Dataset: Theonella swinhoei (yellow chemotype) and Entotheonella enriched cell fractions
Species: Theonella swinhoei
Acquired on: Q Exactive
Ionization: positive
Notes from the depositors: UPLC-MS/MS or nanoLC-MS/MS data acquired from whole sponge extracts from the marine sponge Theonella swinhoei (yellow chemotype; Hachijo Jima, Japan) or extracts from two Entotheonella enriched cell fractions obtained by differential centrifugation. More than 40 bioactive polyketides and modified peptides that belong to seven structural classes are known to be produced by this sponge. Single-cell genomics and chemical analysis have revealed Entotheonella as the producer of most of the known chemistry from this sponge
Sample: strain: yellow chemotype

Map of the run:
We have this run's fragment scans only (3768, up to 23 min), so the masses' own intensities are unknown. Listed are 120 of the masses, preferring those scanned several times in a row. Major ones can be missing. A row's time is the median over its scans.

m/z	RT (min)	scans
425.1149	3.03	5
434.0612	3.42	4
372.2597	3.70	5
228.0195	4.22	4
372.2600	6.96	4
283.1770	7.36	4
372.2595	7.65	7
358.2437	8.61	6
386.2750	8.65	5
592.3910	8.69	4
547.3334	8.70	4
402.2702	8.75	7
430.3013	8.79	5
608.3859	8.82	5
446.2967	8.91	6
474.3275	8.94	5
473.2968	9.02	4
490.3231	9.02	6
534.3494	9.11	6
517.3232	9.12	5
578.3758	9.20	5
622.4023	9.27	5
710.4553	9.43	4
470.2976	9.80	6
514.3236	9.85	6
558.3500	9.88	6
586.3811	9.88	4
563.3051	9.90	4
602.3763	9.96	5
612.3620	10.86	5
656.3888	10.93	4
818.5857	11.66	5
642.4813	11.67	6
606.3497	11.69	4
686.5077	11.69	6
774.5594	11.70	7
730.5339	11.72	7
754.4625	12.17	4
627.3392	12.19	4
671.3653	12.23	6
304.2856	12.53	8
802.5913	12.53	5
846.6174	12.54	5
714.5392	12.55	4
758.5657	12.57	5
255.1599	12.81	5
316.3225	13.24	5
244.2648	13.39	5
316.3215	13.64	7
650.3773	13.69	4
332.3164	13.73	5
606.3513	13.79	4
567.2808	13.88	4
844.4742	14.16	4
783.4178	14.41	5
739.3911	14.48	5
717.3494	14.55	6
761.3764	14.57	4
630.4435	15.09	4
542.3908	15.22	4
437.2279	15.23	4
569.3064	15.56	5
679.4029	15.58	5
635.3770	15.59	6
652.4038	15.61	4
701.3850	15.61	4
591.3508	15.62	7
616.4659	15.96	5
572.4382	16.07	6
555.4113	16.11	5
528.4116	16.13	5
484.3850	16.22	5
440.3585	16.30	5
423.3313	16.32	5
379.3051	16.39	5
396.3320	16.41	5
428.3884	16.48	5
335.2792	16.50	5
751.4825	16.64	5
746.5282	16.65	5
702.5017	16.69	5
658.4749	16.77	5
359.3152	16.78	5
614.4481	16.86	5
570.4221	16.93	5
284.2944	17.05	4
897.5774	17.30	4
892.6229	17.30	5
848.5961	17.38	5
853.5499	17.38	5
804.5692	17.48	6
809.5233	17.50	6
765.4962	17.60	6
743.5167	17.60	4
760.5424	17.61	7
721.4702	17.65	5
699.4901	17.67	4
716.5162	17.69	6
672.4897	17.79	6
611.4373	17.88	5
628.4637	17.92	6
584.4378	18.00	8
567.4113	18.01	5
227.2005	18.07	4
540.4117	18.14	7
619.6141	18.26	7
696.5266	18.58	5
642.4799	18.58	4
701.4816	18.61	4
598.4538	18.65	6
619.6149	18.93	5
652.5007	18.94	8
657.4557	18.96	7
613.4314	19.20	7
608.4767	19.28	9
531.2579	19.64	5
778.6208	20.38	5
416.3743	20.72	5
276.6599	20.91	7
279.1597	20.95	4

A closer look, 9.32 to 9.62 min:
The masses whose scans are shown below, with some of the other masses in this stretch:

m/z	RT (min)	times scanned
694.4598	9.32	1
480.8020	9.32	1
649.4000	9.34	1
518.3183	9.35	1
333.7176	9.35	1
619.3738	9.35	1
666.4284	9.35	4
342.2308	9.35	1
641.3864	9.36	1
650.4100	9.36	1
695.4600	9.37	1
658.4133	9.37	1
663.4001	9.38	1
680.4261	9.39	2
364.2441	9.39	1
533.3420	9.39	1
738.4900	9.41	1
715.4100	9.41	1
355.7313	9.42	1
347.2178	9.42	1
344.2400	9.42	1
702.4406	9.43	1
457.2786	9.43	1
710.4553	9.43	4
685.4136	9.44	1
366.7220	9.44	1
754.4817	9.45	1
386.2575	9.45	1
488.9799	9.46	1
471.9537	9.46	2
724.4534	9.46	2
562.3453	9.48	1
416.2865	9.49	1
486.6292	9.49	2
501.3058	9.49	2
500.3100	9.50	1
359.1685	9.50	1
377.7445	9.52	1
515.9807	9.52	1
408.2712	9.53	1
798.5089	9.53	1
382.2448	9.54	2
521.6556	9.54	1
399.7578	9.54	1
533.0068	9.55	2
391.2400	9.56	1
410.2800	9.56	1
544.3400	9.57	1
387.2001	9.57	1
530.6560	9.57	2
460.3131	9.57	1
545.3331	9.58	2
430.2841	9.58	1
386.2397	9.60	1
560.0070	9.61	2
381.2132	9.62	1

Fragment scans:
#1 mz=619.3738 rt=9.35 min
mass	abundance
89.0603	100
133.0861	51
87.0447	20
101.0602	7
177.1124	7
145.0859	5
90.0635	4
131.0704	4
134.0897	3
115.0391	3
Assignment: By mass alone: 101.0602 C5H9O2+, 89.0603 C4H9O2+, 87.0447 C4H7O2+. Formula: undetermined. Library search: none.

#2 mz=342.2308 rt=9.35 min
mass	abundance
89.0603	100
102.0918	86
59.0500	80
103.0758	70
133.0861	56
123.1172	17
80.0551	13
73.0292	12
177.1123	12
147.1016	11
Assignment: By mass alone: 123.1172 C9H15+, 103.0758 C5H11O2+, 102.0918 C5H12NO+, 89.0603 C4H9O2+, 73.0292 C3H5O2+, 59.0500 C3H7O+. Formula: undetermined. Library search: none.

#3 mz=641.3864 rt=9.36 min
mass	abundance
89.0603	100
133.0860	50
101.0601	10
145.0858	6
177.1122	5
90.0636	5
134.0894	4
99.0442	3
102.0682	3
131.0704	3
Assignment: By mass alone: 101.0601 C5H9O2+, 89.0603 C4H9O2+. Ranked ion formulas (unconfirmed): C29H57N2O13+, score 0.11. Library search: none.

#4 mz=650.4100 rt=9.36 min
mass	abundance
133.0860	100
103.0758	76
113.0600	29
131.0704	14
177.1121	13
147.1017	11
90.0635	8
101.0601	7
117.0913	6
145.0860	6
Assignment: By mass alone: 103.0758 C5H11O2+, 101.0601 C5H9O2+. Ranked ion formulas (unconfirmed): C30H61NNaO12+, score 0.17; C32H60NO12+, score 0.12. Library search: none.

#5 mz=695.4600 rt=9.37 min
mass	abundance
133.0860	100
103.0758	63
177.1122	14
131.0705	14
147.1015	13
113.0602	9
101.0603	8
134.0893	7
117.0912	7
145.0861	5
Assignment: Best ion formula, uncertain: C31H68NO15+. What was isolated is the M+1 isotope of that ion. Estimated probability 0.70.

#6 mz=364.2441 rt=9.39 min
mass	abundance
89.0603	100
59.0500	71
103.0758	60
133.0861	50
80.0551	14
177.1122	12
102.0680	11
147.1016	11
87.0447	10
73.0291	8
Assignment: By mass alone: 103.0758 C5H11O2+, 89.0603 C4H9O2+, 87.0447 C4H7O2+, 73.0291 C3H5O2+, 59.0500 C3H7O+. Ranked ion formulas (unconfirmed): C16H34N3O6+, score 0.28. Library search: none.

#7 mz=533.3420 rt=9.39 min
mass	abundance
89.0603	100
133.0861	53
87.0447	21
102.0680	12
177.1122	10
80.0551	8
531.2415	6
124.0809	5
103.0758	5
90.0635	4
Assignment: By mass alone: 89.0603 C4H9O2+, 87.0447 C4H7O2+. Formula: undetermined. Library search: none.

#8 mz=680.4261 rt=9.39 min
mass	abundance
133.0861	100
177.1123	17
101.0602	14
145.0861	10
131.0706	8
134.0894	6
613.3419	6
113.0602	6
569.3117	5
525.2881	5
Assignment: By mass alone: 113.0602 C6H9O2+, 101.0602 C5H9O2+. Formula: undetermined. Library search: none.

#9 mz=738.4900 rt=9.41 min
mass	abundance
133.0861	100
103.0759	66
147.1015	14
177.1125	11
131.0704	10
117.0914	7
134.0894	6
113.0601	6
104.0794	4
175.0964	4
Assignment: By mass alone: 117.0914 C6H13O2+, 113.0601 C6H9O2+, 103.0759 C5H11O2+. Formula: undetermined. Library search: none.

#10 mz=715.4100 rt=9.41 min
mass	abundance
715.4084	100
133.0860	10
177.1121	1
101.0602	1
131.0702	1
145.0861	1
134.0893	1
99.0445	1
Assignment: C31H64NaO16+; most likely C31H64O16 as [M+Na]+. No structure assigned. Another ion of the same compound would help confirm this. Estimated probability 0.90.
Fragment ions: m/z 715.4084 precursor; m/z 177.1121 C8H17O4+; m/z 145.0861 C7H13O3+; m/z 131.0702 C6H11O3+; m/z 101.0602 C5H9O2+; m/z 99.0445 C5H7O2+

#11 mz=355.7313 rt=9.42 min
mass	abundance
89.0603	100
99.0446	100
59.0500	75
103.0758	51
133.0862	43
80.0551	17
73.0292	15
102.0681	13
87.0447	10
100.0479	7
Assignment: By mass alone: 103.0758 C5H11O2+, 99.0446 C5H7O2+, 89.0603 C4H9O2+, 87.0447 C4H7O2+, 73.0292 C3H5O2+, 59.0500 C3H7O+. Formula: undetermined. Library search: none.

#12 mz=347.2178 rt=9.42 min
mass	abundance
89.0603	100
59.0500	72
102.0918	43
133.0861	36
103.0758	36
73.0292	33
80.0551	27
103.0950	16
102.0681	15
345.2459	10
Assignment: Best ion formula, uncertain: C16H31N2O6+. Estimated probability 0.58.
Fragment ions: m/z 103.0758 C5H11O2+; m/z 102.0918 C5H12NO+; m/z 89.0603 C4H9O2+; m/z 73.0292 C3H5O2+; m/z 59.0500 C3H7O+

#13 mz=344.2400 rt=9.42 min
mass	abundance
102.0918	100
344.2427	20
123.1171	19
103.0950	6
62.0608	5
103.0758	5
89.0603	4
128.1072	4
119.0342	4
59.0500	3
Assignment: By mass alone: 123.1171 C9H15+, 102.0918 C5H12NO+. Formula: undetermined. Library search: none.

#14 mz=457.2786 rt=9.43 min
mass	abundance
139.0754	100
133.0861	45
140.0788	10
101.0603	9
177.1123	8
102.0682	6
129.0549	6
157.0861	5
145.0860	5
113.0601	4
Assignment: By mass alone: 101.0603 C5H9O2+. Ranked ion formulas (unconfirmed): C24H41O8+, score 0.16; C22H42NaO8+, score 0.11. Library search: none.

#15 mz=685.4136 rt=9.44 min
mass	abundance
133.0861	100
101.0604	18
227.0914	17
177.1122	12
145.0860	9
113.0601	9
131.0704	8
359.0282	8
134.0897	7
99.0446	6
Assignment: By mass alone: 113.0601 C6H9O2+, 101.0604 C5H9O2+, 99.0446 C5H7O2+. Formula: undetermined. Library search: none.

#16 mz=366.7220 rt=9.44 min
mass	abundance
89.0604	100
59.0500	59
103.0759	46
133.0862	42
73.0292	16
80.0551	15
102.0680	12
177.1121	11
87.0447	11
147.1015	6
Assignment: By mass alone: 103.0759 C5H11O2+, 89.0604 C4H9O2+, 87.0447 C4H7O2+, 73.0292 C3H5O2+, 59.0500 C3H7O+. Formula: undetermined. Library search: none.

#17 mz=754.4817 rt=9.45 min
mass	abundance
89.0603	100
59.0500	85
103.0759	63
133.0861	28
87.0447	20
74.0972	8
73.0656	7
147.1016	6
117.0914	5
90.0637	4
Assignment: C33H72NO17+; most likely C33H68O17 as [M+NH4]+. No structure assigned. Estimated probability 0.91.
Fragment ions: m/z 147.1016 C7H15O3+; m/z 117.0914 C6H13O2+; m/z 103.0759 C5H11O2+; m/z 89.0603 C4H9O2+; m/z 87.0447 C4H7O2+; m/z 73.0656 C4H9O+; m/z 59.0500 C3H7O+
Chance of each structure for C33H68O17 [M+NH4]+: COCCOCCOCCOCCOCCOCCOCCOCCOCCOCCOCCOCCOCCOCCOCCOCCO 0.49; OCCCOCCOCCOCCOCCOCCOCCOCCOCCOCCOCCOCCOCCOCCOCCOCCO 0.06; none of these 0.45

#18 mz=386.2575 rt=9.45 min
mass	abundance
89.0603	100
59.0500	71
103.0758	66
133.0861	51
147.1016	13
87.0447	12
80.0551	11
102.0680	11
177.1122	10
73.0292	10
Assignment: By mass alone: 103.0758 C5H11O2+, 89.0603 C4H9O2+, 87.0447 C4H7O2+, 73.0292 C3H5O2+, 59.0500 C3H7O+. Formula: undetermined. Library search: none.

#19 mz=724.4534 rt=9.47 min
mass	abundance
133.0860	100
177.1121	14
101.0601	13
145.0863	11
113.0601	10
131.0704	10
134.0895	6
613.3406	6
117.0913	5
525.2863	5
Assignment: By mass alone: 113.0601 C6H9O2+, 101.0601 C5H9O2+. Formula: undetermined. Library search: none.

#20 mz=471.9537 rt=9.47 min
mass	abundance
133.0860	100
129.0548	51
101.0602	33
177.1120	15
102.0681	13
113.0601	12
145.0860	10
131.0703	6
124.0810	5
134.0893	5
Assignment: By mass alone: 113.0601 C6H9O2+, 101.0602 C5H9O2+. Formula: undetermined. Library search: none.

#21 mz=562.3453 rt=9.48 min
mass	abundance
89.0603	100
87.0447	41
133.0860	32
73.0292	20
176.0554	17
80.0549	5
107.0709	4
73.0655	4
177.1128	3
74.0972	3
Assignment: C24H52NO13+; most likely C24H48O13 as [M+NH4]+. No structure assigned. Estimated probability 0.91.
Fragment ions: m/z 176.0554 C6H10NO5+; m/z 107.0709 C4H11O3+; m/z 89.0603 C4H9O2+; m/z 87.0447 C4H7O2+; m/z 73.0292 C3H5O2+
Chance of each structure for C24H48O13 [M+NH4]+: COC(=O)CCOCCOCCOCCOCCOCCOCCOCCOCCOCCOCCO 0.40; O=C(O)CCCOCCOCCOCCOCCOCCOCCOCCOCCOCCOCCO (in silico) 0.04; none of these 0.56

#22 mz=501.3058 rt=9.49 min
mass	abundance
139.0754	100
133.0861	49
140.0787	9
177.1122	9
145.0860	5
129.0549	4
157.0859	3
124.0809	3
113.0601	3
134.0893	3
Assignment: Best ion formula, uncertain: C26H45O9+. Estimated probability 0.51.
Fragment ions: m/z 177.1122 C8H17O4+; m/z 145.0860 C7H13O3+; m/z 139.0754 C8H11O2+

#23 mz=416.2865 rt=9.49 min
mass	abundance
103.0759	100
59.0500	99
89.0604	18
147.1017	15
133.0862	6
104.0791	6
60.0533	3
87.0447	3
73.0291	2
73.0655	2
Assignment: [M+NH4]+ of C18H38O9, probably COCCOCCOCCOCCOCCOCCOCCOCCOC. Estimated probability 0.73.
Fragment ions: m/z 147.1017 C7H15O3+ from *CCOCCOCCOC; m/z 103.0759 C5H11O2+ from *CCOCCOC; m/z 89.0604 C4H9O2+ from *COCCOC; m/z 59.0500 C3H7O+
Chance of each structure for C18H38O9 [M+NH4]+: COCCOCCOCCOCCOCCOCCOCCOCCOC 0.73; none of these 0.27

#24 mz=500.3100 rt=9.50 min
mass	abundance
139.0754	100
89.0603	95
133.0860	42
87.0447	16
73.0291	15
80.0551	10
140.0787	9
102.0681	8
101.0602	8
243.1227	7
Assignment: By mass alone: 101.0602 C5H9O2+, 89.0603 C4H9O2+, 87.0447 C4H7O2+, 73.0291 C3H5O2+. Formula: undetermined. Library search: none.

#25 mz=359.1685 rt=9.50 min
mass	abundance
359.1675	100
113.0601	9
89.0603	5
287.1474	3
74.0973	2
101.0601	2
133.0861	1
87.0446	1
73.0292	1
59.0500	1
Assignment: By mass alone: 113.0601 C6H9O2+, 101.0601 C5H9O2+, 89.0603 C4H9O2+, 87.0446 C4H7O2+, 74.0973 C4H12N+, 73.0292 C3H5O2+, 59.0500 C3H7O+. Formula: undetermined. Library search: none.

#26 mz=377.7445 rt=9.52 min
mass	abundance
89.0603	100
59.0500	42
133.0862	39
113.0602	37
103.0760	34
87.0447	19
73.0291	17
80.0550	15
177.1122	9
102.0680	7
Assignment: By mass alone: 113.0602 C6H9O2+, 103.0760 C5H11O2+, 89.0603 C4H9O2+, 87.0447 C4H7O2+, 73.0291 C3H5O2+, 59.0500 C3H7O+. Formula: undetermined. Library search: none.

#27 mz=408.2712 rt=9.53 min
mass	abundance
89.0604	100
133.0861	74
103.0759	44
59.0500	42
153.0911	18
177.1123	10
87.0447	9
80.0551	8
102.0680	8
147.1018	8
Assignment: By mass alone: 103.0759 C5H11O2+, 89.0604 C4H9O2+, 87.0447 C4H7O2+, 59.0500 C3H7O+. Formula: undetermined. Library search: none.

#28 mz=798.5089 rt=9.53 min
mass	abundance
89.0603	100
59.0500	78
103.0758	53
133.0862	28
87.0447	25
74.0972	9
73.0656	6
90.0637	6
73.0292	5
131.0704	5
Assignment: C35H76NO18+; most likely C35H72O18 as [M+NH4]+. No structure assigned. Estimated probability 0.89.
Fragment ions: m/z 131.0704 C6H11O3+; m/z 103.0758 C5H11O2+; m/z 89.0603 C4H9O2+; m/z 87.0447 C4H7O2+; m/z 73.0656 C4H9O+; m/z 73.0292 C3H5O2+; m/z 59.0500 C3H7O+
Chance of each structure for C35H72O18 [M+NH4]+: COCCOCCOCCOCCOCCOCCOCCOCCOCCOCCOCCOCCOCCOCCOCCOCCOCCO 0.48; COCCOCCOCCOCCOCC(COCCOCCOCCOCCOC)(COCCOCCOCCOCCOC)COCC(O)CO 0.04; none of these 0.48

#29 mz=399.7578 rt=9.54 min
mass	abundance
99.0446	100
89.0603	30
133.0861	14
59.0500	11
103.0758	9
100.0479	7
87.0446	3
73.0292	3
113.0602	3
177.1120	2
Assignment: By mass alone: 103.0758 C5H11O2+, 99.0446 C5H7O2+, 89.0603 C4H9O2+, 59.0500 C3H7O+. Formula: undetermined. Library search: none.

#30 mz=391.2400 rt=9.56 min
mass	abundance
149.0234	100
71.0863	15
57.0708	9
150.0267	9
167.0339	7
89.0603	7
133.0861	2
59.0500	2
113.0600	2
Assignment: By mass alone: 89.0603 C4H9O2+, 71.0863 C5H11+, 57.0708 C4H9+. Formula: undetermined. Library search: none.

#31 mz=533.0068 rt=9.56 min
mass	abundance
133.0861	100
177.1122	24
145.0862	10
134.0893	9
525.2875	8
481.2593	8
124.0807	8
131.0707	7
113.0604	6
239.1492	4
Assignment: By mass alone: 131.0707 C6H11O3+, 113.0604 C6H9O2+. Formula: undetermined. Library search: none.

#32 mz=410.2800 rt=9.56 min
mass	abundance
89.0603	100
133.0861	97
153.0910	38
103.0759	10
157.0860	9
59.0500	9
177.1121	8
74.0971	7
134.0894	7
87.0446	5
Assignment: By mass alone: 103.0759 C5H11O2+, 89.0603 C4H9O2+, 87.0446 C4H7O2+, 74.0971 C4H12N+, 59.0500 C3H7O+. Formula: undetermined. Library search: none.

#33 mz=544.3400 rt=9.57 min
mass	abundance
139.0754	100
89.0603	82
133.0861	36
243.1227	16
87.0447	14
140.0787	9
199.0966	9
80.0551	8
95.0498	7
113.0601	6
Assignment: Ranked ion formulas (unconfirmed): C28H51NO7P+, score 0.69. If right, neutral C28H50NO7P, [M+H]+. Under C28H51NO7P+: assigned product ions: 199.0966 C10H15O4+, 139.0754 C8H11O2+, 113.0601 C6H9O2+, 95.0498 C6H7O+, 87.0447 C4H7O2+. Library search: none.

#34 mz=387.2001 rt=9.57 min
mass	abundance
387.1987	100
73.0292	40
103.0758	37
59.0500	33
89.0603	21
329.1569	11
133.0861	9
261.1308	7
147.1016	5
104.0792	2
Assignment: By mass alone: 103.0758 C5H11O2+, 89.0603 C4H9O2+, 73.0292 C3H5O2+, 59.0500 C3H7O+. Formula: undetermined. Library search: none.

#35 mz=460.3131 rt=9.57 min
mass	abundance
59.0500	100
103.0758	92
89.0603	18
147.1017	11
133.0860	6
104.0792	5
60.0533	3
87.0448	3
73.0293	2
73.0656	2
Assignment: [M+NH4]+ of C20H42O10; a weak lead is COCCOCCOCCOCCOCCOCCOCCOCCOCCOC or something close to it. Estimated probability 0.50.
Fragment ions: m/z 147.1017 C7H15O3+; m/z 103.0758 C5H11O2+; m/z 89.0603 C4H9O2+; m/z 59.0500 C3H7O+
Chance of each structure for C20H42O10 [M+NH4]+: COCCOCCOCCOCCOCCOCCOCCOCCOCCOC 0.39; COCCOCCOCCOCCCOCCOCCOCCOCCOCCO (in silico) 0.03; none of these 0.58

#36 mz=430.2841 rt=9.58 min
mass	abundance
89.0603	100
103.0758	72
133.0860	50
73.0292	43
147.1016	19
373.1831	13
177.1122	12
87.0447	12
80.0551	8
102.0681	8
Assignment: By mass alone: 103.0758 C5H11O2+, 89.0603 C4H9O2+, 87.0447 C4H7O2+, 73.0292 C3H5O2+. Formula: undetermined. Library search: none.

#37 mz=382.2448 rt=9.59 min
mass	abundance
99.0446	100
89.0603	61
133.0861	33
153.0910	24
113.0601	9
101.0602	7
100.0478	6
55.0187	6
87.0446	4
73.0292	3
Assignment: Ranked ion formulas (unconfirmed): C17H36NO8+, score 0.55. If right, neutral C17H32O8, [M+NH4]+. Under C17H36NO8+: assigned product ions: 153.0910 C9H13O2+, 113.0601 C6H9O2+, 101.0602 C5H9O2+, 99.0446 C5H7O2+, 89.0603 C4H9O2+, 55.0187 C3H3O+. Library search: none.

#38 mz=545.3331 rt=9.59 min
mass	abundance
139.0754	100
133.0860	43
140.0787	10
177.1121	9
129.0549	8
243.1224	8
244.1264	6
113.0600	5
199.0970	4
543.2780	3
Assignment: Best ion formula, uncertain: C28H49O10+. Estimated probability 0.51.
Fragment ions: m/z 243.1224 C12H19O5+; m/z 177.1121 C8H17O4+; m/z 139.0754 C8H11O2+; m/z 129.0549 C6H9O3+; m/z 113.0600 C6H9O2+

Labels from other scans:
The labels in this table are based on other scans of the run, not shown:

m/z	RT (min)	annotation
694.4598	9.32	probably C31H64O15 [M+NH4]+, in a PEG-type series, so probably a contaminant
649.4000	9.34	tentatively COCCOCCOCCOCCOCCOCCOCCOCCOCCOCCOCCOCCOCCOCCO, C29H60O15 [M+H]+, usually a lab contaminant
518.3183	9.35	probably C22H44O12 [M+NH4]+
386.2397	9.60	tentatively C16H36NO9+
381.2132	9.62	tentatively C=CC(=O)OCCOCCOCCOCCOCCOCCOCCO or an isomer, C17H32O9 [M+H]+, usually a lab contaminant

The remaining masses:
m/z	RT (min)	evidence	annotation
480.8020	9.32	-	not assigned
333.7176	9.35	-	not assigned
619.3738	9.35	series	likely an ethoxylated polymer, one of a series 44.026 Da apart in neutral mass
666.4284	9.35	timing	probably [M+NH4]+ of the molecule that gives 649.4000 (tentatively COCCOCCOCCOCCOCCOCCOCCOCCOCCOCCOCCOCCOCCOCCO), usually a lab contaminant
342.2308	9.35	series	likely an ethoxylated polymer, one of a series 44.026 Da apart in neutral mass
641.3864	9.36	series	likely an ethoxylated polymer, one of a series 44.026 Da apart in neutral mass
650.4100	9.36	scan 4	not assigned
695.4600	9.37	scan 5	perhaps an isotope peak of C31H68NO15+
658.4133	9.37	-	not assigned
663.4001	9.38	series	likely an ethoxylated polymer, one of a series 44.026 Da apart in neutral mass
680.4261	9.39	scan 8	not assigned
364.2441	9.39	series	likely an ethoxylated polymer, one of a series 44.026 Da apart in neutral mass
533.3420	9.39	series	likely an ethoxylated polymer, one of a series 44.026 Da apart in neutral mass
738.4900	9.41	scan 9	not assigned
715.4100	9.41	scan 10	probably C31H64O16 [M+Na]+
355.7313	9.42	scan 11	not assigned
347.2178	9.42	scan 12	tentatively C16H31N2O6+
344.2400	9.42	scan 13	not assigned
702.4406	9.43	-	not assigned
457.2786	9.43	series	likely an ethoxylated polymer, one of a series 44.026 Da apart in neutral mass
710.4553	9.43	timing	probably [M+NH4]+ of the molecule that gives 715.4100 (C31H64O16)
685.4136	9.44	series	likely an ethoxylated polymer, one of a series 44.026 Da apart in neutral mass
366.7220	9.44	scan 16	not assigned
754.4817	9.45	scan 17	probably C33H68O17 [M+NH4]+, in a PEG-type series, so probably a contaminant
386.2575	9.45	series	likely an ethoxylated polymer, one of a series 44.026 Da apart in neutral mass
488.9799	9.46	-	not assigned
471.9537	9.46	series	likely an ethoxylated polymer, one of a series 44.026 Da apart in neutral mass
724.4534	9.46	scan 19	not assigned
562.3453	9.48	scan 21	probably C24H48O13 [M+NH4]+
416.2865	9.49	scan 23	likely COCCOCCOCCOCCOCCOCCOCCOCCOC, C18H38O9 [M+NH4]+, usually a lab contaminant
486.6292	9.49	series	likely an ethoxylated polymer, one of a series 44.026 Da apart in neutral mass
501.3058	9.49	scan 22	tentatively C26H45O9+, in a PEG-type series, so probably a contaminant
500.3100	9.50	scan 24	not assigned
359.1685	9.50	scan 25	not assigned
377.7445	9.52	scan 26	not assigned
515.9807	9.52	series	likely an ethoxylated polymer, one of a series 44.026 Da apart in neutral mass
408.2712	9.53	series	likely an ethoxylated polymer, one of a series 44.026 Da apart in neutral mass
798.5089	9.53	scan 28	probably C35H72O18 [M+NH4]+, in a PEG-type series, so probably a contaminant
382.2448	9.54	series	likely an ethoxylated polymer, one of a series 44.026 Da apart in neutral mass
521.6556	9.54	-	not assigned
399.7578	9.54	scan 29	not assigned
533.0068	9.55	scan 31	not assigned
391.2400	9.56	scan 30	not assigned
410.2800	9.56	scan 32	not assigned
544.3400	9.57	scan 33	not assigned
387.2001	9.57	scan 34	not assigned
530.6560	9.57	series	likely an ethoxylated polymer, one of a series 44.026 Da apart in neutral mass
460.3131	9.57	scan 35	tentatively COCCOCCOCCOCCOCCOCCOCCOCCOCCOC or an isomer, C20H42O10 [M+NH4]+, usually a lab contaminant
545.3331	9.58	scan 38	tentatively C28H49O10+, in a PEG-type series, so probably a contaminant
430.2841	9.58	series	likely an ethoxylated polymer, one of a series 44.026 Da apart in neutral mass
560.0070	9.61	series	likely an ethoxylated polymer, one of a series 44.026 Da apart in neutral mass

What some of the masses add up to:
- At 9.34 min, 2 masses probably come from one molecule, tentatively COCCOCCOCCOCCOCCOCCOCCOCCOCCOCCOCCOCCOCCOCCO (C29H60O15), usually a lab contaminant: 649.4000 [M+H]+ and 666.4284 [M+NH4]+.
- At 9.41 min, 2 masses probably come from one molecule, C31H64O16: 715.4100 [M+Na]+ and 710.4553 [M+NH4]+.